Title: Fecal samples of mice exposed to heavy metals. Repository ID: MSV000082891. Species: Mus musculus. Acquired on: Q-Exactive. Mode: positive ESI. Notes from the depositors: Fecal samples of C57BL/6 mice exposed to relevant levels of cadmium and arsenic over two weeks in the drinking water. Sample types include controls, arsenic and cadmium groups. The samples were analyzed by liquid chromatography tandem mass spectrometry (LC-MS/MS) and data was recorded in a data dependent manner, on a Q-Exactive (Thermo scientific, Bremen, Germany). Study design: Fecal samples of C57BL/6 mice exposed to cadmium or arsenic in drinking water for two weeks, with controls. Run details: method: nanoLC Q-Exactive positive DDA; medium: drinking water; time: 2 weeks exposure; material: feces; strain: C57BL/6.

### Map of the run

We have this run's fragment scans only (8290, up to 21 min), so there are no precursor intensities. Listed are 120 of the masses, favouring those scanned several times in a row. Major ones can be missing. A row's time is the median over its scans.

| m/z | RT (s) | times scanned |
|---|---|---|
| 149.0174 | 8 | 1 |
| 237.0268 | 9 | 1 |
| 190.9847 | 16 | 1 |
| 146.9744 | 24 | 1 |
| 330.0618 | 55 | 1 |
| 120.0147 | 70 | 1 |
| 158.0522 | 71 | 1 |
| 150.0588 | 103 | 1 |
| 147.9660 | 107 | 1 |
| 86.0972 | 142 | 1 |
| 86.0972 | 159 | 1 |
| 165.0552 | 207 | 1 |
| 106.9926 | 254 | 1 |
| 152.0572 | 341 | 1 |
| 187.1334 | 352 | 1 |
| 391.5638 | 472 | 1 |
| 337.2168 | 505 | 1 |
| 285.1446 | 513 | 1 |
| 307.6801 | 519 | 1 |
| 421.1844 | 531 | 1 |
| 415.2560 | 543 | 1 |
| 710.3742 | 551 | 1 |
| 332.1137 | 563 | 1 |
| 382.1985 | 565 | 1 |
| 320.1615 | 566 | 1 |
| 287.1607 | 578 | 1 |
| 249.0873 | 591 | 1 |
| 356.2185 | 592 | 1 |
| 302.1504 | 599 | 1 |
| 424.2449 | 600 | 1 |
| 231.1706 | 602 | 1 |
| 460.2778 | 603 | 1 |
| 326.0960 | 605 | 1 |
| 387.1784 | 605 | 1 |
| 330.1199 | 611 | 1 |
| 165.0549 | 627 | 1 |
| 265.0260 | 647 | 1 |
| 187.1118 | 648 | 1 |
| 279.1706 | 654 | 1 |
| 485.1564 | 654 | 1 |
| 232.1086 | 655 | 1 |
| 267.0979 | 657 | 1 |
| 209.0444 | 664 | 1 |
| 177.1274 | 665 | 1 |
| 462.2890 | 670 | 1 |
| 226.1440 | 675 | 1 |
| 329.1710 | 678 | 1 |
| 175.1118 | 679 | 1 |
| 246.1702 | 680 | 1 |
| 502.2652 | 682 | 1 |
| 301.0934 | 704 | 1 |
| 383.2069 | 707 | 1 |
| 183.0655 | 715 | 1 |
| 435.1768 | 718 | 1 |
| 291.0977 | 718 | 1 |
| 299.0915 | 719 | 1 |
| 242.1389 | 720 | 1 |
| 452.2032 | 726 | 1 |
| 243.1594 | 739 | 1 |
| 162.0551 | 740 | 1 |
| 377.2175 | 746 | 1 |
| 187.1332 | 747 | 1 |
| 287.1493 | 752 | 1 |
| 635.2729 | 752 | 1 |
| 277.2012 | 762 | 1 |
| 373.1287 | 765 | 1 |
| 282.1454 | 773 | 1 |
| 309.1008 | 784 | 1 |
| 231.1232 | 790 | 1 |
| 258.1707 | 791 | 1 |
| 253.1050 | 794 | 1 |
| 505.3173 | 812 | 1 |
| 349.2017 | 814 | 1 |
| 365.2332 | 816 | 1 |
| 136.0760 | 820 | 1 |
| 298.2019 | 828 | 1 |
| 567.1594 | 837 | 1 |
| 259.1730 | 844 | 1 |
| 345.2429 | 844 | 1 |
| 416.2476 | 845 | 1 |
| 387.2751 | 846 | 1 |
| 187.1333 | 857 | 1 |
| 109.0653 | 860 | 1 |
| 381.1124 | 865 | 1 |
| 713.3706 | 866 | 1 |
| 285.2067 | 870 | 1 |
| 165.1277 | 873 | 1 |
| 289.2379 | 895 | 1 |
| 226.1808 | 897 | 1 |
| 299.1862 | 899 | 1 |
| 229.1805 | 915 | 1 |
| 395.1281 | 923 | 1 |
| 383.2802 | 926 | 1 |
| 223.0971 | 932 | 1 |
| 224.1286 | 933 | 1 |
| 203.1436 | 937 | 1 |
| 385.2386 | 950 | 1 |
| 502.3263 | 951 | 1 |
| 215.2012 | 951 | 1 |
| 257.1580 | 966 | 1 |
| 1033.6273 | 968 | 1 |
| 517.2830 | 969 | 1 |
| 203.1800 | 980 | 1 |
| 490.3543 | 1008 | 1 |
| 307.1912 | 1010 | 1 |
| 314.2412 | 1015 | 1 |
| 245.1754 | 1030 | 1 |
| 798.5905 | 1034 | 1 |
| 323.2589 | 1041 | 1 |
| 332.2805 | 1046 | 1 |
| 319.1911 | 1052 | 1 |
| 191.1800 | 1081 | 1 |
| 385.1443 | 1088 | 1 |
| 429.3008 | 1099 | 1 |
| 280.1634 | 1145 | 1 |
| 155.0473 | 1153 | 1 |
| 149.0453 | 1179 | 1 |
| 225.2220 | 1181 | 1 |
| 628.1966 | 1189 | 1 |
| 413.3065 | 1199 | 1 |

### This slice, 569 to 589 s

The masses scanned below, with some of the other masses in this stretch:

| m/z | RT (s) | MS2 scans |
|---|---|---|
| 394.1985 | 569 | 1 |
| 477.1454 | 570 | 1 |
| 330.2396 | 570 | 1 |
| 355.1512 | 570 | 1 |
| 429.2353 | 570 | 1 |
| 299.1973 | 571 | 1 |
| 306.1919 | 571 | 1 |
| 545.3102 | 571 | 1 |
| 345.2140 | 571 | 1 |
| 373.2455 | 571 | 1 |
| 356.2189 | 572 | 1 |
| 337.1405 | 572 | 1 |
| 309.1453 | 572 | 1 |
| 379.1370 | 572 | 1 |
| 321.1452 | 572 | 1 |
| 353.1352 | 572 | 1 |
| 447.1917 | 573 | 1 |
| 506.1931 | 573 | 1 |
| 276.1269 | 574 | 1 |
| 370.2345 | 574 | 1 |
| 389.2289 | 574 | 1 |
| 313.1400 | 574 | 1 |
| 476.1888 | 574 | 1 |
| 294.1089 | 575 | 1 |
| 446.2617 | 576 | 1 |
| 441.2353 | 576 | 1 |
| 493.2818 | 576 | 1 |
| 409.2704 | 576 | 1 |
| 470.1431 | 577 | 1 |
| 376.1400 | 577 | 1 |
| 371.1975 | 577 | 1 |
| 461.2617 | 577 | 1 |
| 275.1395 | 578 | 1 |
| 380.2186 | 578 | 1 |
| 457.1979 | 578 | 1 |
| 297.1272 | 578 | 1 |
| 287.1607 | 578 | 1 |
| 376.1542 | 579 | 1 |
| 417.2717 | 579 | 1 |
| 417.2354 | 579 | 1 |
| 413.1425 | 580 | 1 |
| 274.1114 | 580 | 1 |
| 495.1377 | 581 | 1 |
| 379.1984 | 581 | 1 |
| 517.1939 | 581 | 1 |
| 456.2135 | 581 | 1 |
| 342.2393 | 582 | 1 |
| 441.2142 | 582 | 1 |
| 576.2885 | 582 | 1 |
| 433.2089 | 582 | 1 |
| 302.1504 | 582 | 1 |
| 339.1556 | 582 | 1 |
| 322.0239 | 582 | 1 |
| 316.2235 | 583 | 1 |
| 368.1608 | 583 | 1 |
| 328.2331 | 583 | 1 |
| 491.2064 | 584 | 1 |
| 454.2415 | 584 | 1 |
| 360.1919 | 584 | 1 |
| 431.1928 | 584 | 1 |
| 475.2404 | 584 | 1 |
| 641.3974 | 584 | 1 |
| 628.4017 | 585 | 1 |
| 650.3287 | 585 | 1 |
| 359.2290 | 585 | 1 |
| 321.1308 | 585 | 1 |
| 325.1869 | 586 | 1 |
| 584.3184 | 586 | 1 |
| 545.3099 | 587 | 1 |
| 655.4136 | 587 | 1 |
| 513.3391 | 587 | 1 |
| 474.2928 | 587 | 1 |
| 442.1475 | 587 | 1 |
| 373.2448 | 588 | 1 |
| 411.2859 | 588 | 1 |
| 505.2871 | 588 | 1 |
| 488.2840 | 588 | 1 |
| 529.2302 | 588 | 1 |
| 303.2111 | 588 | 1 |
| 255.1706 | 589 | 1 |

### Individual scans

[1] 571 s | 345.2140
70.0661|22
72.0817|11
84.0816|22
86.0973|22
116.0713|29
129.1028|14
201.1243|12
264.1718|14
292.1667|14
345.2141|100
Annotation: Ion C15H29N4O5+; neutral C15H28N4O5, RDBE 4; structure open.
Annotated peaks: 345.2141 precursor; 292.1667 C15H22N3O3+ loss of 2 H2O + NH3; 264.1718 C14H22N3O2+; 201.1243 C9H17N2O3+ loss of C6H12N2O2; 129.1028 C6H13N2O+; 116.0713 C5H10NO2+; 86.0973 C5H12N+; 84.0816 C5H10N+; 72.0817 C4H10N+; 70.0661 C4H8N+

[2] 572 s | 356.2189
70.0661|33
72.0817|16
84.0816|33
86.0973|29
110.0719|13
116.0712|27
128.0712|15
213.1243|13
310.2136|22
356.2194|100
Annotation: Ion formula probably C17H30N3O5+. Estimated probability 0.61.
Annotated peaks: 356.2194 precursor; 310.2136 C16H28N3O3+ loss of CH2O2; 213.1243 C10H17N2O3+ loss of C7H13NO2; 128.0712 C6H10NO2+; 116.0712 C5H10NO2+; 110.0719 C5H8N3+; 86.0973 C5H12N+; 84.0816 C5H10N+; 72.0817 C4H10N+; 70.0661 C4H8N+

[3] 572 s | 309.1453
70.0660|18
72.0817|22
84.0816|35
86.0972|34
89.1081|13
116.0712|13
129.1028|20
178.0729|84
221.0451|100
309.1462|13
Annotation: Ion formula probably C15H21N2O5+. Estimated probability 0.76.
Annotated peaks: 309.1462 precursor; 221.0451 C11H9O5+ loss of C4H12N2; 178.0729 C6H12NO5+ loss of C9H9N; 129.1028 C6H13N2O+ loss of C9H8O4; 116.0712 C5H10NO2+ loss of C10H11NO3; 89.1081 C4H13N2+; 86.0972 C5H12N+; 84.0816 C5H10N+; 72.0817 C4H10N+; 70.0660 C4H8N+

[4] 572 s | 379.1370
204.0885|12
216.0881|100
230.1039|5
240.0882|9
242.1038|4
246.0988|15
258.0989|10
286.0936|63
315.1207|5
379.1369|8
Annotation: C15H19N6O6+; most likely C15H18N6O6 as [M+H]+. No structure assigned. Estimated probability 0.91.
Annotated peaks: 379.1369 precursor; 315.1207 C14H15N6O3+ loss of CH2O2 + H2O; 286.0936 C10H14N4O6+•; 216.0881 C9H14NO5+ loss of C6H5N5O
Candidates for C15H18N6O6 [M+H]+, with the chance of each: COC(=O)NC(C(=O)O)C(O)Cc1c(C)nc2n(C)c3nc[nH]c3c(=O)n12 (in silico) 0.22; not listed 0.78

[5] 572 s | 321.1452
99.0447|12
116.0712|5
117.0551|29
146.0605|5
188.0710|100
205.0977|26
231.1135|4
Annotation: C16H21N2O5+; most likely C16H20N2O5 as [M+H]+. No structure assigned. Estimated probability 0.93.
Annotated peaks: 231.1135 C13H15N2O2+ loss of C3H6O3; 205.0977 C11H13N2O2+ loss of C5H8O3; 188.0710 C11H10NO2+ loss of C5H11NO3; 146.0605 C9H8NO+ loss of C7H13NO4; 117.0551 C5H9O3+; 116.0712 C5H10NO2+; 99.0447 C5H7O2+
Candidates for C16H20N2O5 [M+H]+, with the chance of each: NC(Cc1cn(C2CC(O)C(CO)O2)c2ccccc12)C(=O)O (in silico) 0.19; not listed 0.81

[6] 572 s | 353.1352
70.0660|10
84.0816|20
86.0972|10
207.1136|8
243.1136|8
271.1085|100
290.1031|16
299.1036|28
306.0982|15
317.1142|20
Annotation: The ion is C16H21N2O7+. Estimated probability 0.93.
Annotated peaks: 317.1142 C16H17N2O5+ loss of 2 H2O; 306.0982 C15H16NO6+ loss of CH5NO; 299.1036 C16H15N2O4+ loss of 3 H2O; 290.1031 C15H16NO5+ loss of CH5NO2; 271.1085 C15H15N2O3+; 243.1136 C14H15N2O2+ loss of C2H6O5; 207.1136 C11H15N2O2+ loss of C5H6O5; 86.0972 C5H12N+; 84.0816 C5H10N+; 70.0660 C4H8N+

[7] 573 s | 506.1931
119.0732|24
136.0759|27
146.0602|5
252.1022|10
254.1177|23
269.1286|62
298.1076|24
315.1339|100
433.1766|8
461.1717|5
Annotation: C27H28N3O7+; most likely C27H27N3O7 as [M+H]+. No structure assigned. Estimated probability 0.98. Likely class: Carboxylic acids and derivatives.
Annotated peaks: 461.1717 C26H25N2O6+ loss of CH3NO; 433.1766 C25H25N2O5+ loss of C2H3NO2; 315.1339 C14H21NO7+•; 298.1076 C17H16NO4+; 269.1286 C13H19NO5+•; 254.1177 C13H18O5+•; 252.1022 C16H14NO2+; 146.0602 C9H8NO+; 136.0759 C8H10NO+; 119.0732 C8H9N+•
Candidates for C27H27N3O7 [M+H]+, with the chance of each: NC1Cc2ccc(O)c(c2)Oc2ccc(cc2)CC(C(=O)O)NC(=O)C(Cc2ccc(O)cc2)NC1=O (in silico) 0.14; NC1Cc2ccc(cc2)Oc2cc(ccc2O)CC(C(=O)O)N=C(O)C(Cc2ccc(O)cc2)N=C1O (in silico) 0.03; not listed 0.83

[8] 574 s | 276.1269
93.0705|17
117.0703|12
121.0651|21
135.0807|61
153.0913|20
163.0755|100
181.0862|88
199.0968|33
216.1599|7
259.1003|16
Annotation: The ion is C12H22NO4S+. Estimated probability 0.99.
Annotated peaks: 259.1003 C12H19O4S+ loss of NH3; 216.1599 C11H22NO3+ loss of COS; 199.0968 C10H15O4+ loss of C2H7NS; 181.0862 C10H13O3+; 163.0755 C10H11O2+; 153.0913 C9H13O2+ loss of C3H9NO2S; 135.0807 C9H11O+; 121.0651 C8H9O+; 117.0703 C9H9+; 93.0705 C7H9+ loss of C5H13NO4S

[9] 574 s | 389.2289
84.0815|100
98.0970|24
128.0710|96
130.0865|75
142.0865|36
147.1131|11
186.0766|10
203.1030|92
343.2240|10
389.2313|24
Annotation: C18H33N2O7+; most likely C18H32N2O7 as [M+H]+. No structure assigned. Estimated probability 0.95. Likely class: Carboxylic acids and derivatives.
Annotated peaks: 389.2313 precursor; 343.2240 C17H31N2O5+ loss of CH2O2; 203.1030 C8H15N2O4+ loss of C10H18O3; 186.0766 C8H12NO4+; 147.1131 C6H15N2O2+; 142.0865 C7H12NO2+; 130.0865 C6H12NO2+; 128.0710 C6H10NO2+; 98.0970 C6H12N+; 84.0815 C5H10N+

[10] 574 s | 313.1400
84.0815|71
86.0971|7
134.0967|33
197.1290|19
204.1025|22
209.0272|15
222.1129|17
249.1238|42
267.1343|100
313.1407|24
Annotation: Ion formula probably C14H21N2O6+. Estimated probability 0.58.
Annotated peaks: 313.1407 precursor; 267.1343 C13H19N2O4+ loss of CH2O2; 249.1238 C13H17N2O3+ loss of CH2O2 + H2O; 222.1129 C12H16NO3+ loss of C2H5NO3; 204.1025 C12H14NO2+ loss of C2H7NO4; 197.1290 C10H17N2O2+ loss of C4H4O4; 134.0967 C9H12N+ loss of C5H9NO6; 86.0971 C5H12N+; 84.0815 C5H10N+
Candidates for C14H17NO6 [M+NH4]+, with the chance of each: 2-[[(1R)-1-carboxy-2-phenylethyl]amino]pentanedioic acid, O=C(O)CCC(NC(Cc1ccccc1)C(=O)O)C(=O)O 0.12; not listed 0.88

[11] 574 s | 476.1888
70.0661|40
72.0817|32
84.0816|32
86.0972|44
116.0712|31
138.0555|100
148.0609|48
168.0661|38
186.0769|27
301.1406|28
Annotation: [M+H]+ of C19H29N3O11. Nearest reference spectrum (anNAM)-Ae, CC(=O)NC1C2OCC(O2)C(O)C1OC(C)C(=O)NC(C)C(=O)NC(CCC(=O)O)C(=O)O; the fit is partial, so an isomer is as likely. (Organic acids and derivatives / Carboxylic acids and derivatives).
Annotated peaks: 301.1406 C13H21N2O6+ loss of C6H9NO5; 186.0769 C8H12NO4+; 168.0661 C8H10NO3+; 148.0609 C5H10NO4+; 138.0555 C7H8NO2+; 116.0712 C5H10NO2+; 84.0816 C5H10N+

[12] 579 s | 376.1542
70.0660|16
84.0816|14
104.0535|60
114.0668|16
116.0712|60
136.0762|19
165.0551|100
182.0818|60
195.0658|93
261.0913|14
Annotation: Tentatively Glu-Met-Pro, CSCCC(NC(=O)C(N)CCC(=O)O)C(=O)N1CCCC1C(=O)O or a related isomer (C15H25N3O6S, [M+H]+). Estimated probability 0.50. Likely class: Carboxylic acids and derivatives.
Annotated peaks: 261.0913 C10H17N2O4S+ loss of C5H9NO2; 195.0658 C10H11O4+ loss of C5H15N3O2S; 182.0818 C9H12NO3+ loss of C6H14N2O3S; 165.0551 C9H9O3+; 136.0762 C8H10NO+; 116.0712 C5H10NO2+; 114.0668 C4H8N3O+; 104.0535 C4H10NS+; 84.0816 C5H10N+; 70.0660 C4H8N+

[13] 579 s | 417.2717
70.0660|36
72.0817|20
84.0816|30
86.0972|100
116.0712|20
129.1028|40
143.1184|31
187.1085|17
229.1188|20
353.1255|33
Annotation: Ion formula probably C19H37N4O6+. Estimated probability 0.57.
Annotated peaks: 229.1188 C10H17N2O4+ loss of C9H20N2O2; 187.1085 C8H15N2O3+; 143.1184 C7H15N2O+; 129.1028 C6H13N2O+; 116.0712 C5H10NO2+; 86.0972 C5H12N+; 84.0816 C5H10N+; 72.0817 C4H10N+; 70.0660 C4H8N+

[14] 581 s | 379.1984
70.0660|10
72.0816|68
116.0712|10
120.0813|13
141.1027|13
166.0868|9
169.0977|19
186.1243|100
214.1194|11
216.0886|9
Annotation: Tentatively Asn-Val-Phe, CC(C)C(NC(=O)C(N)CC(N)=O)C(=O)NC(Cc1ccccc1)C(=O)O or a related isomer (C18H26N4O5, [M+H]+). Estimated probability 0.67. Likely class: Polypeptides.
Annotated peaks: 216.0886 C9H14NO5+ loss of C9H13N3; 214.1194 C9H16N3O3+ loss of C9H11NO2; 186.1243 C8H16N3O2+ loss of C10H11NO3; 169.0977 C8H13N2O2+; 166.0868 C9H12NO2+; 141.1027 C7H13N2O+; 120.0813 C8H10N+; 116.0712 C5H10NO2+; 72.0816 C4H10N+; 70.0660 C4H8N+

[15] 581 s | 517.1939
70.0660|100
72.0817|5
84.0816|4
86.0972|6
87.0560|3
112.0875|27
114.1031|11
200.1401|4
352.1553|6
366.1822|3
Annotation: Fragments with one fitting formula: 114.1031 C5H12N3+, 112.0875 C5H10N3+, 86.0972 C5H12N+, 72.0817 C4H10N+, 70.0660 C4H8N+. Commonly read as 70.0660 (proline immonium), though other structures fit. Formula candidates: C24H29N4O9+, score 0.09.

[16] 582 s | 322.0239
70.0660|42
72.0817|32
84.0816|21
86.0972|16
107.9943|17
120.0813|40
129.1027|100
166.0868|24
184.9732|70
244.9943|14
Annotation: Fragments with one fitting formula: 120.0813 C8H10N+, 86.0972 C5H12N+, 84.0816 C5H10N+, 72.0817 C4H10N+, 70.0660 C4H8N+. Commonly read as 120.0813 (phenylalanine immonium), 86.0972 (leucine or isoleucine immonium), 84.0816 (lysine or pipecolate immonium), though other structures fit.

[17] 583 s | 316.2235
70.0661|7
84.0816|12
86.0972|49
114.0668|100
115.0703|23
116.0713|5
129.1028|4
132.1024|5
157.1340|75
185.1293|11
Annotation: Ion formula probably C15H30N3O4+. The call may need more than this one scan. Estimated probability 0.56.
Annotated peaks: 185.1293 C9H17N2O2+ loss of C6H13NO2; 157.1340 C8H17N2O+ loss of C7H13NO3; 132.1024 C6H14NO2+ loss of C9H16N2O2; 129.1028 C6H13N2O+ loss of C9H17NO3; 114.0668 C4H8N3O+; 86.0972 C5H12N+; 84.0816 C5H10N+; 70.0661 C4H8N+
Candidates for C15H29N3O4 [M+H]+, with the chance of each: CC(C)C(N)C(=O)NC(C(=O)NC(C(=O)O)C(C)C)C(C)C 0.21; not listed 0.79

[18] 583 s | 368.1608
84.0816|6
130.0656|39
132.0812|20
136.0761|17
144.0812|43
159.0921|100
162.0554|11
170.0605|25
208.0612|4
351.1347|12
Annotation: Tentatively Tryptophyltyrosine, NC(Cc1c[nH]c2ccccc12)C(=O)NC(Cc1ccc(O)cc1)C(=O)O or a related isomer (C20H21N3O4, [M+H]+). Estimated probability 0.61. Likely class: Carboxylic acids and derivatives.
Annotated peaks: 351.1347 C20H19N2O4+ loss of NH3; 170.0605 C11H8NO+ loss of C9H14N2O3; 162.0554 C9H8NO2+; 159.0921 C10H11N2+; 144.0812 C10H10N+; 136.0761 C8H10NO+; 132.0812 C9H10N+; 130.0656 C9H8N+; 84.0816 C5H10N+

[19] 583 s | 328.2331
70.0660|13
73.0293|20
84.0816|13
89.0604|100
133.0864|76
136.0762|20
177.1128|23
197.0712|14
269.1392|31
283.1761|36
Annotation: Neutral losses: C2H7N to 283.1761. Fragments with one fitting formula: 89.0604 C4H9O2+, 84.0816 C5H10N+, 73.0293 C3H5O2+, 70.0660 C4H8N+. Commonly read as 89.0604 (polyethylene glycol unit), though other structures fit.

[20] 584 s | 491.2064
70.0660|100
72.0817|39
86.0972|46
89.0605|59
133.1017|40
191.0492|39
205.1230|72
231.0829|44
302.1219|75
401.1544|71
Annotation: Fragments with one fitting formula: 133.1017 C10H13+, 89.0605 C4H9O2+, 86.0972 C5H12N+, 72.0817 C4H10N+, 70.0660 C4H8N+. Commonly read as 89.0605 (polyethylene glycol unit), 86.0972 (leucine or isoleucine immonium), 70.0660 (proline immonium), though other structures fit.

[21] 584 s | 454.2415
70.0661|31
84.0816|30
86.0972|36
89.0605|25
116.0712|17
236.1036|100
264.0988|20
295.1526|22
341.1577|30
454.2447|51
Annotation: Fragments with one fitting formula: 116.0712 C5H10NO2+, 89.0605 C4H9O2+, 86.0972 C5H12N+, 84.0816 C5H10N+, 70.0661 C4H8N+. Commonly read as 89.0605 (polyethylene glycol unit), 84.0816 (lysine or pipecolate immonium), 70.0661 (proline immonium), though other structures fit. Formula candidates: C18H36N3O10+, score 0.16.

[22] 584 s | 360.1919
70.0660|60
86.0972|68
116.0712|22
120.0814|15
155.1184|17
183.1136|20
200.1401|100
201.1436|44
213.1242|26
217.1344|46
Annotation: C19H26N3O4+; most likely C19H25N3O4 as [M+H]+. No structure assigned. A better scan would help confirm this. Estimated probability 0.83.
Annotated peaks: 217.1344 C13H17N2O+ loss of C6H9NO3; 213.1242 C10H17N2O3+ loss of C9H9NO; 200.1401 C9H18N3O2+ loss of C10H8O2; 183.1136 C9H15N2O2+ loss of C10H11NO2; 155.1184 C8H15N2O+; 120.0814 C8H10N+; 116.0712 C5H10NO2+; 86.0972 C5H12N+; 70.0660 C4H8N+
Candidates for C19H25N3O4 [M+H]+, with the chance of each: Phe-Pro-Pro, NC(Cc1ccccc1)C(=O)N1CCCC1C(=O)N1CCCC1C(=O)O 0.12; Pro-Phe-Pro, O=C(NC(Cc1ccccc1)C(=O)N1CCCC1C(=O)O)C1CCCN1 0.06; not listed 0.82

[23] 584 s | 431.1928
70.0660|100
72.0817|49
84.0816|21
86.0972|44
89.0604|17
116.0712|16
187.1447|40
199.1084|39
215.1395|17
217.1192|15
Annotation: C21H27N4O6+; most likely C21H26N4O6 as [M+H]+. No structure assigned. Estimated probability 0.76.
Annotated peaks: 217.1192 C9H17N2O4+; 215.1395 C10H19N2O3+; 199.1084 C9H15N2O3+; 187.1447 C9H19N2O2+; 116.0712 C5H10NO2+; 86.0972 C5H12N+; 84.0816 C5H10N+; 72.0817 C4H10N+; 70.0660 C4H8N+

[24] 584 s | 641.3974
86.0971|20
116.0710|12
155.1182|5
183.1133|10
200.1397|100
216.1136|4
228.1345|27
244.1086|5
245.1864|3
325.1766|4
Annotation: Fragments with one fitting formula: 116.0710 C5H10NO2+, 86.0971 C5H12N+. Commonly read as 86.0971 (leucine or isoleucine immonium), though other structures fit.

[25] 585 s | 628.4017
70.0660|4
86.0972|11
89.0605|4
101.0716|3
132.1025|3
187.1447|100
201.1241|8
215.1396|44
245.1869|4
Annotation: Ion formula probably C29H54N7O8+. A better scan would help confirm this. Estimated probability 0.60.
Annotated peaks: 215.1396 C10H19N2O3+; 201.1241 C9H17N2O3+; 187.1447 C9H19N2O2+; 86.0972 C5H12N+; 70.0660 C4H8N+

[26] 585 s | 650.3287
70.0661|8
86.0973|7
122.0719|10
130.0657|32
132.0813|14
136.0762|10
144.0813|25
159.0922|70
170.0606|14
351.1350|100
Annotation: Fragments with one fitting formula: 159.0922 C10H11N2+, 144.0813 C10H10N+, 132.0813 C9H10N+, 130.0657 C9H8N+, 122.0719 C6H8N3+, 86.0973 C5H12N+, 70.0661 C4H8N+. Commonly read as 159.0922 (tryptophan immonium), 130.0657 (indole methylene), though other structures fit.

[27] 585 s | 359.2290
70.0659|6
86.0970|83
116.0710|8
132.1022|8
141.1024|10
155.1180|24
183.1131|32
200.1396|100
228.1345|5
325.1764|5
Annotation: Tentatively Asn-Leu-Ile, CCC(C)C(NC(=O)C(CC(C)C)NC(=O)C(N)CC(N)=O)C(=O)O or a related isomer (C16H30N4O5, [M+H]+). Estimated probability 0.52. Likely class: Polypeptides.
Annotated peaks: 228.1345 C10H18N3O3+ loss of C6H13NO2; 200.1396 C9H18N3O2+ loss of C7H13NO3; 183.1131 C9H15N2O2+ loss of C7H16N2O3; 155.1180 C8H15N2O+; 141.1024 C7H13N2O+; 132.1022 C6H14NO2+; 116.0710 C5H10NO2+; 86.0970 C5H12N+; 70.0659 C4H8N+

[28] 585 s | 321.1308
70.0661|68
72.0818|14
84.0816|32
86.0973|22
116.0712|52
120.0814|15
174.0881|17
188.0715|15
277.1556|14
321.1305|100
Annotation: Fragments with one fitting formula: 174.0881 C6H12N3O3+, 120.0814 C8H10N+, 116.0712 C5H10NO2+, 86.0973 C5H12N+, 84.0816 C5H10N+, 72.0818 C4H10N+, 70.0661 C4H8N+. Commonly read as 120.0814 (phenylalanine immonium), 86.0973 (leucine or isoleucine immonium), 84.0816 (lysine or pipecolate immonium), though other structures fit. Formula candidates: C12H21N2O8+, score 0.09.

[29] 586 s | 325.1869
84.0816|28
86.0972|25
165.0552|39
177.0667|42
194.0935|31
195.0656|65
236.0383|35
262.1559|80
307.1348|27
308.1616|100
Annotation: Ion formula probably C15H25N4O4+. A better scan would help confirm this. Estimated probability 0.65.
Annotated peaks: 308.1616 C15H22N3O4+ loss of NH3; 262.1559 C14H20N3O2+ loss of CH5NO2; 195.0656 C10H11O4+ loss of C5H14N4; 194.0935 C9H12N3O2+ loss of C6H13NO2; 177.0667 C9H9N2O2+ loss of C6H16N2O2; 165.0552 C9H9O3+ loss of C6H16N4O; 86.0972 C5H12N+; 84.0816 C5H10N+

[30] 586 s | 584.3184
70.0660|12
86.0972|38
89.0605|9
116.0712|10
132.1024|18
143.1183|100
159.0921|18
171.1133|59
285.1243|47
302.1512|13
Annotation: Fragments with one fitting formula: 159.0921 C10H11N2+, 116.0712 C5H10NO2+, 89.0605 C4H9O2+, 86.0972 C5H12N+, 70.0660 C4H8N+. Commonly read as 159.0921 (tryptophan immonium), though other structures fit.

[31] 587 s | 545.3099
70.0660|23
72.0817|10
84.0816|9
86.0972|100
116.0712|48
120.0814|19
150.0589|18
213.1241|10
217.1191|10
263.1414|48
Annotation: Fragments with one fitting formula: 120.0814 C8H10N+, 116.0712 C5H10NO2+, 86.0972 C5H12N+, 84.0816 C5H10N+, 72.0817 C4H10N+, 70.0660 C4H8N+. Commonly read as 120.0814 (phenylalanine immonium), 86.0972 (leucine or isoleucine immonium), 70.0660 (proline immonium), though other structures fit.

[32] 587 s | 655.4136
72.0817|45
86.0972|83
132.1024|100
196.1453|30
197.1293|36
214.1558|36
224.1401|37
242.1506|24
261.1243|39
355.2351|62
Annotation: Fragments with one fitting formula: 86.0972 C5H12N+, 72.0817 C4H10N+. Commonly read as 86.0972 (leucine or isoleucine immonium), though other structures fit.

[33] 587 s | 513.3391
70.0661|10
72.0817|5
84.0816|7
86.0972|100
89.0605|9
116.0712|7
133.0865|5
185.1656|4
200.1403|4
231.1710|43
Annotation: Fragments with one fitting formula: 116.0712 C5H10NO2+, 89.0605 C4H9O2+, 86.0972 C5H12N+, 84.0816 C5H10N+, 72.0817 C4H10N+, 70.0661 C4H8N+.

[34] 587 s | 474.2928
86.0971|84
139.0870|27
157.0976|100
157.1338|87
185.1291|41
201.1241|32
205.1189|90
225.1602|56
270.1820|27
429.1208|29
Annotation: C21H40N5O7+; most likely C21H39N5O7 as [M+H]+. No structure assigned. Estimated probability 0.83.
Annotated peaks: 270.1820 C13H24N3O3+; 225.1602 C12H21N2O2+; 205.1189 C8H17N2O4+; 201.1241 C9H17N2O3+; 185.1291 C9H17N2O2+; 157.1338 C8H17N2O+; 157.0976 C7H13N2O2+; 139.0870 C7H11N2O+; 86.0971 C5H12N+

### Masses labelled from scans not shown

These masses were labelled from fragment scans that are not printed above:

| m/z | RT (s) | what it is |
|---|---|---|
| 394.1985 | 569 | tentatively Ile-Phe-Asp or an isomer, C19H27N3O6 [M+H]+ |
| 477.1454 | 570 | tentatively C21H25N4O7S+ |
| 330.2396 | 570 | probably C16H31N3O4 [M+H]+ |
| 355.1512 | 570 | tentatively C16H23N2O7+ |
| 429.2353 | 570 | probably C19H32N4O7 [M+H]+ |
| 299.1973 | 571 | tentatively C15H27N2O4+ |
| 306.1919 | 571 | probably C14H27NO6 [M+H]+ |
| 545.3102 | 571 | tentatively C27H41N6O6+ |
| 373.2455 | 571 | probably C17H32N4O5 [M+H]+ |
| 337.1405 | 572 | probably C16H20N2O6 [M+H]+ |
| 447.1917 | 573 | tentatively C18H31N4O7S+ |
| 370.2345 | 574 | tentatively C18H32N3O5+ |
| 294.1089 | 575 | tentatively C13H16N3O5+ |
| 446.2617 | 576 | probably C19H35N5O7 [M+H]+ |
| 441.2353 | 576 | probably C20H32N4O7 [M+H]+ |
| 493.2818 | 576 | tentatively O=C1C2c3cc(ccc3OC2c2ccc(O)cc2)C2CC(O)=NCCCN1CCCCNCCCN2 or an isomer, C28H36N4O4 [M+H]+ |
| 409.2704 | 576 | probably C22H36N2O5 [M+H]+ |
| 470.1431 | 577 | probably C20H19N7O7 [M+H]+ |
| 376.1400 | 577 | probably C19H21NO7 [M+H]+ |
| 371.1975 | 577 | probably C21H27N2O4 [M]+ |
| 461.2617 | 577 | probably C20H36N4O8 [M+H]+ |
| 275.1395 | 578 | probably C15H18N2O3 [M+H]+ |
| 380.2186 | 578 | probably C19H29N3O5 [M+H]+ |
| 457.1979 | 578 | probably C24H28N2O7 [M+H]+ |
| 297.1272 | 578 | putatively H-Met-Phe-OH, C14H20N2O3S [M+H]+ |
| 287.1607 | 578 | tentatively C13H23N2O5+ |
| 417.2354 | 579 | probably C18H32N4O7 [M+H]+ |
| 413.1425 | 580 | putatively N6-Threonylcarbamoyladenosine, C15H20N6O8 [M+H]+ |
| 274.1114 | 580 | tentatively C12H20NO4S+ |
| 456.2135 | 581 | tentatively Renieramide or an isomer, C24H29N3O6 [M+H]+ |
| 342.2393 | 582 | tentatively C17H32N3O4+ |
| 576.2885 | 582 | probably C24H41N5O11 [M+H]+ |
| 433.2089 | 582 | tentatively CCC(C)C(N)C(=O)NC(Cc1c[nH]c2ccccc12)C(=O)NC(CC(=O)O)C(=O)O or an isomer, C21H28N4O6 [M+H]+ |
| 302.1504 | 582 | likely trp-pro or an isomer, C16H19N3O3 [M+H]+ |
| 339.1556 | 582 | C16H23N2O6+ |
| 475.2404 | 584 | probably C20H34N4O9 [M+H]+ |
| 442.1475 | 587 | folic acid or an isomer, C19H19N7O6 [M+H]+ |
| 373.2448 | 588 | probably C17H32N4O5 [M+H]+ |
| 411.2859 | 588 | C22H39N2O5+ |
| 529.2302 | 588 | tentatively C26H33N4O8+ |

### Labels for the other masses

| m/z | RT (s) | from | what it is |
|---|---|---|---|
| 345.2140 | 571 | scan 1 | C15H29N4O5+ |
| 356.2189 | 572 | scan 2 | tentatively C17H30N3O5+ |
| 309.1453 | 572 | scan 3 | tentatively C15H21N2O5+ |
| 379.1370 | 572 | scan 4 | probably C15H18N6O6 [M+H]+ |
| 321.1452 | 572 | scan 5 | probably C16H20N2O5 [M+H]+ |
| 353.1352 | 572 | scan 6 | C16H21N2O7+ |
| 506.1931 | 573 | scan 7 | probably C27H27N3O7 [M+H]+ |
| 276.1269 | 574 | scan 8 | C12H22NO4S+ |
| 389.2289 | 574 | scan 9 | probably C18H32N2O7 [M+H]+ |
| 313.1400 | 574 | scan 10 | tentatively C14H21N2O6+ |
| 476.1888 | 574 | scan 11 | tentatively (anNAM)-Ae or an isomer, C19H29N3O11 [M+H]+ |
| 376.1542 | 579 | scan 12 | tentatively Glu-Met-Pro or an isomer, C15H25N3O6S [M+H]+ |
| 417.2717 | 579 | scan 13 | tentatively C19H37N4O6+ |
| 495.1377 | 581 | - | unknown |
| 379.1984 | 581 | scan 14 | tentatively Asn-Val-Phe or an isomer, C18H26N4O5 [M+H]+ |
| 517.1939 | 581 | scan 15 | unknown |
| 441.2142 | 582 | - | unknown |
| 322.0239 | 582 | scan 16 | unknown |
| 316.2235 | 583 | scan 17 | tentatively C15H30N3O4+ |
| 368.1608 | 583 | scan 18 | tentatively Tryptophyltyrosine or an isomer, C20H21N3O4 [M+H]+ |
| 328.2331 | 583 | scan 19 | unknown |
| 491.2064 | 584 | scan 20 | unknown |
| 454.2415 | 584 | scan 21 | unknown |
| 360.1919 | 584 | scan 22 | probably C19H25N3O4 [M+H]+ |
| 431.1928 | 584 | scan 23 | probably C21H26N4O6 [M+H]+ |
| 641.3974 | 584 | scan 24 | unknown |
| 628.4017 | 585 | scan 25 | tentatively C29H54N7O8+ |
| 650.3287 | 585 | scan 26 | unknown |
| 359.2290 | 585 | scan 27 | tentatively Asn-Leu-Ile or an isomer, C16H30N4O5 [M+H]+ |
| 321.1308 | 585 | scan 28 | unknown |
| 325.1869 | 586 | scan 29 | tentatively C15H25N4O4+ |
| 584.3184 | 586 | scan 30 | unknown |
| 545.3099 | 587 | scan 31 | unknown |
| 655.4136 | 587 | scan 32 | unknown |
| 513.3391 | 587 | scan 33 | unknown |
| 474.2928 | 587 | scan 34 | probably C21H39N5O7 [M+H]+ |
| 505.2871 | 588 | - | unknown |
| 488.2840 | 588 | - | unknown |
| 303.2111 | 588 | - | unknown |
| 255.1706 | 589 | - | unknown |